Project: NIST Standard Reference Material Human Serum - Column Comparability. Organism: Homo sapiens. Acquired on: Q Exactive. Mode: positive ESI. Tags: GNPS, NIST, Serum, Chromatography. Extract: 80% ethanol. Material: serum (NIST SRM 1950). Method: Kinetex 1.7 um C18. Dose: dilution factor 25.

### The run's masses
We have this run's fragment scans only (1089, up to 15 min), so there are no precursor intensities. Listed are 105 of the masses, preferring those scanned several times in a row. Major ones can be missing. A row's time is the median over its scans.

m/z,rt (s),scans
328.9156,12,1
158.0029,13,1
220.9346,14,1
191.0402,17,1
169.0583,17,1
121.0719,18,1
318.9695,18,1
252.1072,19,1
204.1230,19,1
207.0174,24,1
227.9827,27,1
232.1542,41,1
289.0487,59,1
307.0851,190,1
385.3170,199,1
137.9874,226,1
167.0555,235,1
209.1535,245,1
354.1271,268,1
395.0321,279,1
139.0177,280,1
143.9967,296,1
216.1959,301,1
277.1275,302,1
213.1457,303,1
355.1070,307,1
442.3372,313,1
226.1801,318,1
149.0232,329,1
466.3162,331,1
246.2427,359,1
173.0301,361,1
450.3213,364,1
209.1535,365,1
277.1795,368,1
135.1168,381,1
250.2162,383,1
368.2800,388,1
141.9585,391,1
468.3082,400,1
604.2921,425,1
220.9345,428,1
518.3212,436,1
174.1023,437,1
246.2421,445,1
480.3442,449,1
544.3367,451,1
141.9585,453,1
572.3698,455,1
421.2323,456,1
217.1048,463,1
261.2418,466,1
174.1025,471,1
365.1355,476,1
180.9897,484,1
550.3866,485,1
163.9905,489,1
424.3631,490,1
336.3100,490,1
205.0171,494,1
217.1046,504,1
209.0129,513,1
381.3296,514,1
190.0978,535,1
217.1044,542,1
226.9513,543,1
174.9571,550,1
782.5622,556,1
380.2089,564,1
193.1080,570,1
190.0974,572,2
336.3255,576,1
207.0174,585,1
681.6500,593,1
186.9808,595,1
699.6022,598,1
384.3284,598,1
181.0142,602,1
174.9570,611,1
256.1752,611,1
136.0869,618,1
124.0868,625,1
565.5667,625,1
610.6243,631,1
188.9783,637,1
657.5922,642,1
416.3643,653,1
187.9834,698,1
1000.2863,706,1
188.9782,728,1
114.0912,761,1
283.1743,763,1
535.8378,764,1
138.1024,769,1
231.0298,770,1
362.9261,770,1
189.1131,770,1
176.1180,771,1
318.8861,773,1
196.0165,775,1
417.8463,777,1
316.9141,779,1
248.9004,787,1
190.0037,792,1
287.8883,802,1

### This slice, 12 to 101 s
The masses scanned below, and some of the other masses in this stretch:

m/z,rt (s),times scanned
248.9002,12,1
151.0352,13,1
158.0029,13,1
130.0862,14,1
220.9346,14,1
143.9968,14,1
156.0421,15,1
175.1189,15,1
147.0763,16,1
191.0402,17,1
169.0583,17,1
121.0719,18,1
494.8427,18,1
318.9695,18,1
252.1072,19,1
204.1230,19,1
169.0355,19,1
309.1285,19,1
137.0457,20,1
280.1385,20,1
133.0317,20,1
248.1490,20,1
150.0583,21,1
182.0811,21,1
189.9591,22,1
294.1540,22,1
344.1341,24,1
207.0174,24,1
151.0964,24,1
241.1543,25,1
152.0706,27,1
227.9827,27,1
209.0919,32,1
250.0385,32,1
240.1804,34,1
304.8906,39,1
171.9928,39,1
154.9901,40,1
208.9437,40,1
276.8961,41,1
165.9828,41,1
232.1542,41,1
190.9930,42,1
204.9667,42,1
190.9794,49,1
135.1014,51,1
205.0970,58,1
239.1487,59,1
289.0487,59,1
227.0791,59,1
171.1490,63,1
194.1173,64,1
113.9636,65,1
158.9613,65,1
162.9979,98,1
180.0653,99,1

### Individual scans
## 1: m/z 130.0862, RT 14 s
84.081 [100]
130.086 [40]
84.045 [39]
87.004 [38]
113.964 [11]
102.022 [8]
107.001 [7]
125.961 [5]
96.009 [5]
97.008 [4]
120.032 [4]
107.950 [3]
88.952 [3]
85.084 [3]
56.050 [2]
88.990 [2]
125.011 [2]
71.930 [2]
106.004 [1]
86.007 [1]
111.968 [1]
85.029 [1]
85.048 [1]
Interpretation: Ion C6H12NO2+, likely [M+H]+ of C6H11NO2; structure open. (p = 0.93).
Chance of each structure for C6H11NO2 [M+H]+: 0.33 Pipecolic acid, O=C(O)C1CCCCN1; 0.04 N-Methyl-L-proline, CN1CCCC1C(=O)O; 0.04 4-Methyl-2-pyroolidine carboxylic acid, CC1CNC(C(=O)O)C1; 0.59 none of these
Peaks: m/z 84.045 C4H6NO+ (loss of C2H6O); m/z 84.081 C5H10N+ (loss of CH2O2); m/z 130.086 precursor

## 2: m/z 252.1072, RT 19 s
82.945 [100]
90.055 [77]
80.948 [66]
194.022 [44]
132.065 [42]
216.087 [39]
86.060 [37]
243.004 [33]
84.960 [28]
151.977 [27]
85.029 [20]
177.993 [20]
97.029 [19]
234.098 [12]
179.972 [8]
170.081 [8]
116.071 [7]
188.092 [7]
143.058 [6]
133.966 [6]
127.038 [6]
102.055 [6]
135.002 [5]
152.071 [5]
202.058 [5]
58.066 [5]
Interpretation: Ion C9H18NO7+, likely [M+H]+ of C9H17NO7; structure open. Much of the strong signal is not assigned to this ion.

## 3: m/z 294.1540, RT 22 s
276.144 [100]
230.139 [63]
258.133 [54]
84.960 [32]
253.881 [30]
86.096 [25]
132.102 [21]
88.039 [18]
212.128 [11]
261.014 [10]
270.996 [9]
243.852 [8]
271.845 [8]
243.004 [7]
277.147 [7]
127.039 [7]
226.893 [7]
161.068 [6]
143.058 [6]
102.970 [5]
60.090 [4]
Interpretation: Ion C12H24NO7+, likely [M+H]+ of C12H23NO7; structure open. (p = 0.94). Likely class: Carboxylic acids and derivatives.
Peaks: m/z 86.096 C5H12N+; m/z 88.039 C3H6NO2+; m/z 127.039 C6H7O3+; m/z 132.102 C6H14NO2+; m/z 212.128 C11H18NO3+; m/z 230.139 C11H20NO4+ (loss of CH2O2 + H2O); m/z 258.133 C12H20NO5+ (loss of 2 H2O); m/z 276.144 C12H22NO6+ (loss of H2O)

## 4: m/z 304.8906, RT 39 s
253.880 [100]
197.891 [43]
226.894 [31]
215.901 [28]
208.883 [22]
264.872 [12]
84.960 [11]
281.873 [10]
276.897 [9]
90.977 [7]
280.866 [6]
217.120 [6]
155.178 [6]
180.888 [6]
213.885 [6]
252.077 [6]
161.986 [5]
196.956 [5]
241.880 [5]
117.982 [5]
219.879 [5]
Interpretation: Likely inorganic or metal-containing ion. (p = 0.80)

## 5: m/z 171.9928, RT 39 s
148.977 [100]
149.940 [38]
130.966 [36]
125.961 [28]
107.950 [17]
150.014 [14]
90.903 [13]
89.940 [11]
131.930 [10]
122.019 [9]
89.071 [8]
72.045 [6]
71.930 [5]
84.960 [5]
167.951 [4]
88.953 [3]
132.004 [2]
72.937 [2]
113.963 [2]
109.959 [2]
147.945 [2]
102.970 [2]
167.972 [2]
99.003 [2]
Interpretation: Likely inorganic or metal-containing ion. (p = 0.80)

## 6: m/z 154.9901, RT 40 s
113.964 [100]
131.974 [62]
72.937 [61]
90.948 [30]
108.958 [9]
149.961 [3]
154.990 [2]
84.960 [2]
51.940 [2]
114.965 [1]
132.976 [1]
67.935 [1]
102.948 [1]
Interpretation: Likely inorganic or metal-containing ion. (p = 0.80)

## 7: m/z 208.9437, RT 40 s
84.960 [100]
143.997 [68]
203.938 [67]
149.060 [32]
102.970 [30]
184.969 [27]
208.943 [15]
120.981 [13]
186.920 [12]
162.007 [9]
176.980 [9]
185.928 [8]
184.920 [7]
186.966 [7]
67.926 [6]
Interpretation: Likely inorganic or metal-containing ion. (p = 0.80)

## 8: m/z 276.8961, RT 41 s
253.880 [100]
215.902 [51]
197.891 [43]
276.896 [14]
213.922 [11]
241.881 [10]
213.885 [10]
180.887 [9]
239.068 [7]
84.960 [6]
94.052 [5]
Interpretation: Likely inorganic or metal-containing ion. (p = 0.80)

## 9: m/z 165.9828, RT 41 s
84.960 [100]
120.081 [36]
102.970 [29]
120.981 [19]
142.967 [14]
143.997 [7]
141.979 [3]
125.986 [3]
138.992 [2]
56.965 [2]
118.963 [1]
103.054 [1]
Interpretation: Likely inorganic or metal-containing ion. (p = 0.80)

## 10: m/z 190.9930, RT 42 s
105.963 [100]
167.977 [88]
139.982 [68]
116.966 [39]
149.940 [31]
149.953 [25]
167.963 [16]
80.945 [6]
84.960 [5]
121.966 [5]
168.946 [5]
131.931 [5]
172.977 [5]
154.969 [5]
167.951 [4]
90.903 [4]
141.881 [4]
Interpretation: Likely inorganic or metal-containing ion. (p = 0.80)

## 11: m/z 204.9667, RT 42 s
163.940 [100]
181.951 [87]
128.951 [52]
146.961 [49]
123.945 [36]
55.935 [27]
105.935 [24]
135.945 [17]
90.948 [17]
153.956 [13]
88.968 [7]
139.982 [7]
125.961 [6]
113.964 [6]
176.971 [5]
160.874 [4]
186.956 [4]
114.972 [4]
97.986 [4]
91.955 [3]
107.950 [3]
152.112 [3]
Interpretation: Likely inorganic or metal-containing ion. (p = 0.80)

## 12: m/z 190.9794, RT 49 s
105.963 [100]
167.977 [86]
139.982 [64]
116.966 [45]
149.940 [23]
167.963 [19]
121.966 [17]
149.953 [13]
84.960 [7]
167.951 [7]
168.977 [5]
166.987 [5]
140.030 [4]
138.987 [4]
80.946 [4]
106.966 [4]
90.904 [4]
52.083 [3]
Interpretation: Likely inorganic or metal-containing ion. (p = 0.80)

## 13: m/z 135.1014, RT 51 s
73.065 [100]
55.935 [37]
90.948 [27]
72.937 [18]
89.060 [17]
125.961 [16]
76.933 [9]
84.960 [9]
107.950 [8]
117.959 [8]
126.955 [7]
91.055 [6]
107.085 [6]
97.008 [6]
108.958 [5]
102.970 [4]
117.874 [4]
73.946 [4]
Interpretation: Likely 2-(2-Ethoxyethoxy)ethanol, CCOCCOCCO (C6H14O3, [M+H]+). (p = 0.71).
Chance of each structure for C6H14O3 [M+H]+: 0.71 2-(2-Ethoxyethoxy)ethanol, CCOCCOCCO; 0.29 none of these
Peaks: m/z 73.065 C4H9O+ (loss of C2H6O2); m/z 89.060 C4H9O2+ (loss of C2H6O)

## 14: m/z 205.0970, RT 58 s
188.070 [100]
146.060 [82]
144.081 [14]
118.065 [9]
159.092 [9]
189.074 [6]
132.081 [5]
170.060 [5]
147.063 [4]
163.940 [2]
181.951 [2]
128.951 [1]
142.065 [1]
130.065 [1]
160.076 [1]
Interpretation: Level 2: Tryptophan | C11H12N2O2 | [M+H]+ | NC(Cc1c[nH]c2ccccc12)C(=O)O The isomer O=C(O)CNCc1c[nH]c2ccccc12 fits about as well.
Peaks: m/z 118.065 C8H8N+ (loss of C3H5NO2); m/z 130.065 C9H8N+ (loss of C2H5NO2); m/z 132.081 C9H10N+ (loss of C2H3NO2); m/z 142.065 C10H8N+ (loss of CH5NO2); m/z 144.081 C10H10N+ (loss of CH3NO2); m/z 146.060 C9H8NO+ (loss of C2H5NO); m/z 159.092 C10H11N2+ (loss of CH2O2); m/z 160.076 C10H10NO+ (loss of CH3NO); m/z 170.060 C11H8NO+ (loss of H2O + NH3); m/z 188.070 C11H10NO2+ (loss of NH3)

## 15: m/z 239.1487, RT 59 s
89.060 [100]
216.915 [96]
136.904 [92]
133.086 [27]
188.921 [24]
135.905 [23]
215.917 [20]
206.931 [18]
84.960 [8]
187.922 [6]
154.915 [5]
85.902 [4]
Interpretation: Tentatively pentaethylene glycol, OCCOCCOCCOCCOCCO (C10H22O6, [M+H]+). Much of the strong signal is not assigned to this ion.

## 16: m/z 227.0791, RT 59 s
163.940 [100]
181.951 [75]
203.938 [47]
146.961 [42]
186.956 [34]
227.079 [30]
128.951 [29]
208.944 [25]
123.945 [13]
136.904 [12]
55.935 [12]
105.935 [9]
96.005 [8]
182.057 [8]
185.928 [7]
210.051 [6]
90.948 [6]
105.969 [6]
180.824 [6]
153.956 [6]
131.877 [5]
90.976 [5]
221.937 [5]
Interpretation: Comes out with scan 14, and the two masses fit one molecule, C11H12N2O2, as [M+H]+ there and [M+Na]+ here. The ion is then C11H12N2NaO2+.

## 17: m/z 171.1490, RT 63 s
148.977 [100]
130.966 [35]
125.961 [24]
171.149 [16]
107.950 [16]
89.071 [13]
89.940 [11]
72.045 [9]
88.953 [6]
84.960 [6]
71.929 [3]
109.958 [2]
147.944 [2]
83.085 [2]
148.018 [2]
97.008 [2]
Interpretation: Best ion formula, uncertain: C9H19N2O+. Much of the strong signal is not assigned to this ion.

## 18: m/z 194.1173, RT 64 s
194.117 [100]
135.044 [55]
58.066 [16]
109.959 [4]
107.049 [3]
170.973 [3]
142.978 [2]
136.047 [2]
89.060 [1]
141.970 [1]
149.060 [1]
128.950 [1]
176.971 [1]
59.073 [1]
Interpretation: Ion C11H16NO2+, likely [M]+ of C11H16NO2; structure open. (p = 0.87).
Chance of each structure for C11H16NO2 [M]+: 0.55 (4-carboxyphenyl)methyl-trimethylazanium, C[N+](C)(C)Cc1ccc(C(=O)O)cc1; 0.06 (3-carboxyphenyl)methyl-trimethylazanium, C[N+](C)(C)Cc1cccc(C(=O)O)c1; 0.39 none of these
Peaks: m/z 58.066 C3H8N+; m/z 107.049 C7H7O+ (loss of C4H9NO); m/z 135.044 C8H7O2+ (loss of C3H9N); m/z 194.117 precursor

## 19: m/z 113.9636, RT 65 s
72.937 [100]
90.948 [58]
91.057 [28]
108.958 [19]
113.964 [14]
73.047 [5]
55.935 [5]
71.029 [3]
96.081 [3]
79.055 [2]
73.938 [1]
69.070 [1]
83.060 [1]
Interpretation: Likely iron adduct ion: FeC2H4NO+. (p = 0.97)

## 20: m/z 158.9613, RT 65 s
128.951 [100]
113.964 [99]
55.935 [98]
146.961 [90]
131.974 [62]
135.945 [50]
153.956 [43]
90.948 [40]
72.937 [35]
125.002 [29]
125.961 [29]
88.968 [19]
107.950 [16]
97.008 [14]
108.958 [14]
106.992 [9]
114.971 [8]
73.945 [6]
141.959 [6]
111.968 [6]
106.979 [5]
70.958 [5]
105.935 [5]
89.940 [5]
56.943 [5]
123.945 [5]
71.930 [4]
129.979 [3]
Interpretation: Likely inorganic or metal-containing ion. (p = 0.80)

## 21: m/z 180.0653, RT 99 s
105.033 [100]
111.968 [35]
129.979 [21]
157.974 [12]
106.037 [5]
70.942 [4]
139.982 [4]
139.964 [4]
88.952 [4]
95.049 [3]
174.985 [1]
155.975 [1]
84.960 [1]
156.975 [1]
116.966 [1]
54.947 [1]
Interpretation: Composition C9H10NO3+; not identified further. (p = 1.00).
Peaks: m/z 105.033 C7H5O+ (loss of C2H5NO2)

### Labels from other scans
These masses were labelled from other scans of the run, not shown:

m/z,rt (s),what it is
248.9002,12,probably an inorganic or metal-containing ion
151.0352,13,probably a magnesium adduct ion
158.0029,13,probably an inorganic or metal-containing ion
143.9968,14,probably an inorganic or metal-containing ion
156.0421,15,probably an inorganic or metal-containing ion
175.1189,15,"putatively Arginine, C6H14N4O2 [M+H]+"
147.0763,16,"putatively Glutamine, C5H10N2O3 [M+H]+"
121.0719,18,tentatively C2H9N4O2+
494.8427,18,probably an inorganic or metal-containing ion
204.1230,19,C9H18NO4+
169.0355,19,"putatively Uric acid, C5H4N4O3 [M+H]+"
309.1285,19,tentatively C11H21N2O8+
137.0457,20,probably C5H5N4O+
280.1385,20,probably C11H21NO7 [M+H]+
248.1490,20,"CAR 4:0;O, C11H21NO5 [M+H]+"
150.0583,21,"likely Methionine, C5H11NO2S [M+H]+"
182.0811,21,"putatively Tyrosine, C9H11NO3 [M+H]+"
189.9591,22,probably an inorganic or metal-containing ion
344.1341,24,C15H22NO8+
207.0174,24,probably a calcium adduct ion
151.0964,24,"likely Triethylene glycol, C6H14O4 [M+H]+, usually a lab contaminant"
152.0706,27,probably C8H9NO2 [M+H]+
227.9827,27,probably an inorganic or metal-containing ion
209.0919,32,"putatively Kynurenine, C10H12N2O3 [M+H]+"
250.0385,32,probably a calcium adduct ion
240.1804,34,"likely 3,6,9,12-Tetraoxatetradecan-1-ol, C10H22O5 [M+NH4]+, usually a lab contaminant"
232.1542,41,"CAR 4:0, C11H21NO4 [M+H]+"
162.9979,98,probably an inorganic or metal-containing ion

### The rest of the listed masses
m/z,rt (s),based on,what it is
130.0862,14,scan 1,probably C6H11NO2 [M+H]+
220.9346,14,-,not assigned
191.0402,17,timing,probably [M+2Na-H]+ of the molecule that gives 147.0763 (putatively Glutamine)
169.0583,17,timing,probably [M+Na]+ of the molecule that gives 147.0763 (putatively Glutamine)
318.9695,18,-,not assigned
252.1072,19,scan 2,probably C9H17NO7 [M+H]+ (the spectrum may be mixed)
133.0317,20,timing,probably [M+H-NH3]+ of the molecule that gives 150.0583 (likely Methionine)
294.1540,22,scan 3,probably C12H23NO7 [M+H]+
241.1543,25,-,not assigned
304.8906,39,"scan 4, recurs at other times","probably an inorganic or metal-containing ion (perhaps background, or a peak's tail)"
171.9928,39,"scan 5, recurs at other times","probably an inorganic or metal-containing ion (perhaps background, or a peak's tail)"
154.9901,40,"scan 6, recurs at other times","probably an inorganic or metal-containing ion (perhaps background, or a peak's tail)"
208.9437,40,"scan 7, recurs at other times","probably an inorganic or metal-containing ion (perhaps background, or a peak's tail)"
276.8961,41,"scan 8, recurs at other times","probably an inorganic or metal-containing ion (perhaps background, or a peak's tail)"
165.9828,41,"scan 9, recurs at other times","probably an inorganic or metal-containing ion (perhaps background, or a peak's tail)"
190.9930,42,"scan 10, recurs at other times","probably an inorganic or metal-containing ion (perhaps background, or a peak's tail)"
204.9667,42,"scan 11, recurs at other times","probably an inorganic or metal-containing ion (perhaps background, or a peak's tail)"
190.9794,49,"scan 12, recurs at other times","probably an inorganic or metal-containing ion (perhaps background, or a peak's tail)"
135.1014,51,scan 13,"likely 2-(2-Ethoxyethoxy)ethanol, C6H14O3 [M+H]+, usually a lab contaminant"
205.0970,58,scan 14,"putatively Tryptophan or an isomer, C11H12N2O2 [M+H]+"
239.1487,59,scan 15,"tentatively pentaethylene glycol, C10H22O6 [M+H]+ (the spectrum may be mixed), usually a lab contaminant"
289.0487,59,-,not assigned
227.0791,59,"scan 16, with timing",probably [M+Na]+ of the molecule that gives 205.0970 (putatively Tryptophan or an isomer)
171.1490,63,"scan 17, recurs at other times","tentatively C9H19N2O+ (the spectrum may be mixed) (perhaps background, or a peak's tail)"
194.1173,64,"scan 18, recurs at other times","probably C11H16NO2 [M]+ (perhaps background, or a peak's tail)"
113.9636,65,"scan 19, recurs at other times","probably an iron adduct ion (perhaps background, or a peak's tail)"
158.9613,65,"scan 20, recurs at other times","probably an inorganic or metal-containing ion (perhaps background, or a peak's tail)"
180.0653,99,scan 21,C9H10NO3+

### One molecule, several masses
- At 16 s, 3 masses probably come from one molecule, putatively Glutamine (C5H10N2O3): 147.0763 [M+H]+, 169.0583 [M+Na]+ and 191.0402 [M+2Na-H]+.
- At 21 s, 2 masses probably come from one molecule, likely Methionine (C5H11NO2S): 150.0583 [M+H]+ and 133.0317 [M+H-NH3]+.
- At 58 s, 2 masses probably come from one molecule, putatively Tryptophan or an isomer (C11H12N2O2): 205.0970 [M+H]+ and 227.0791 [M+Na]+.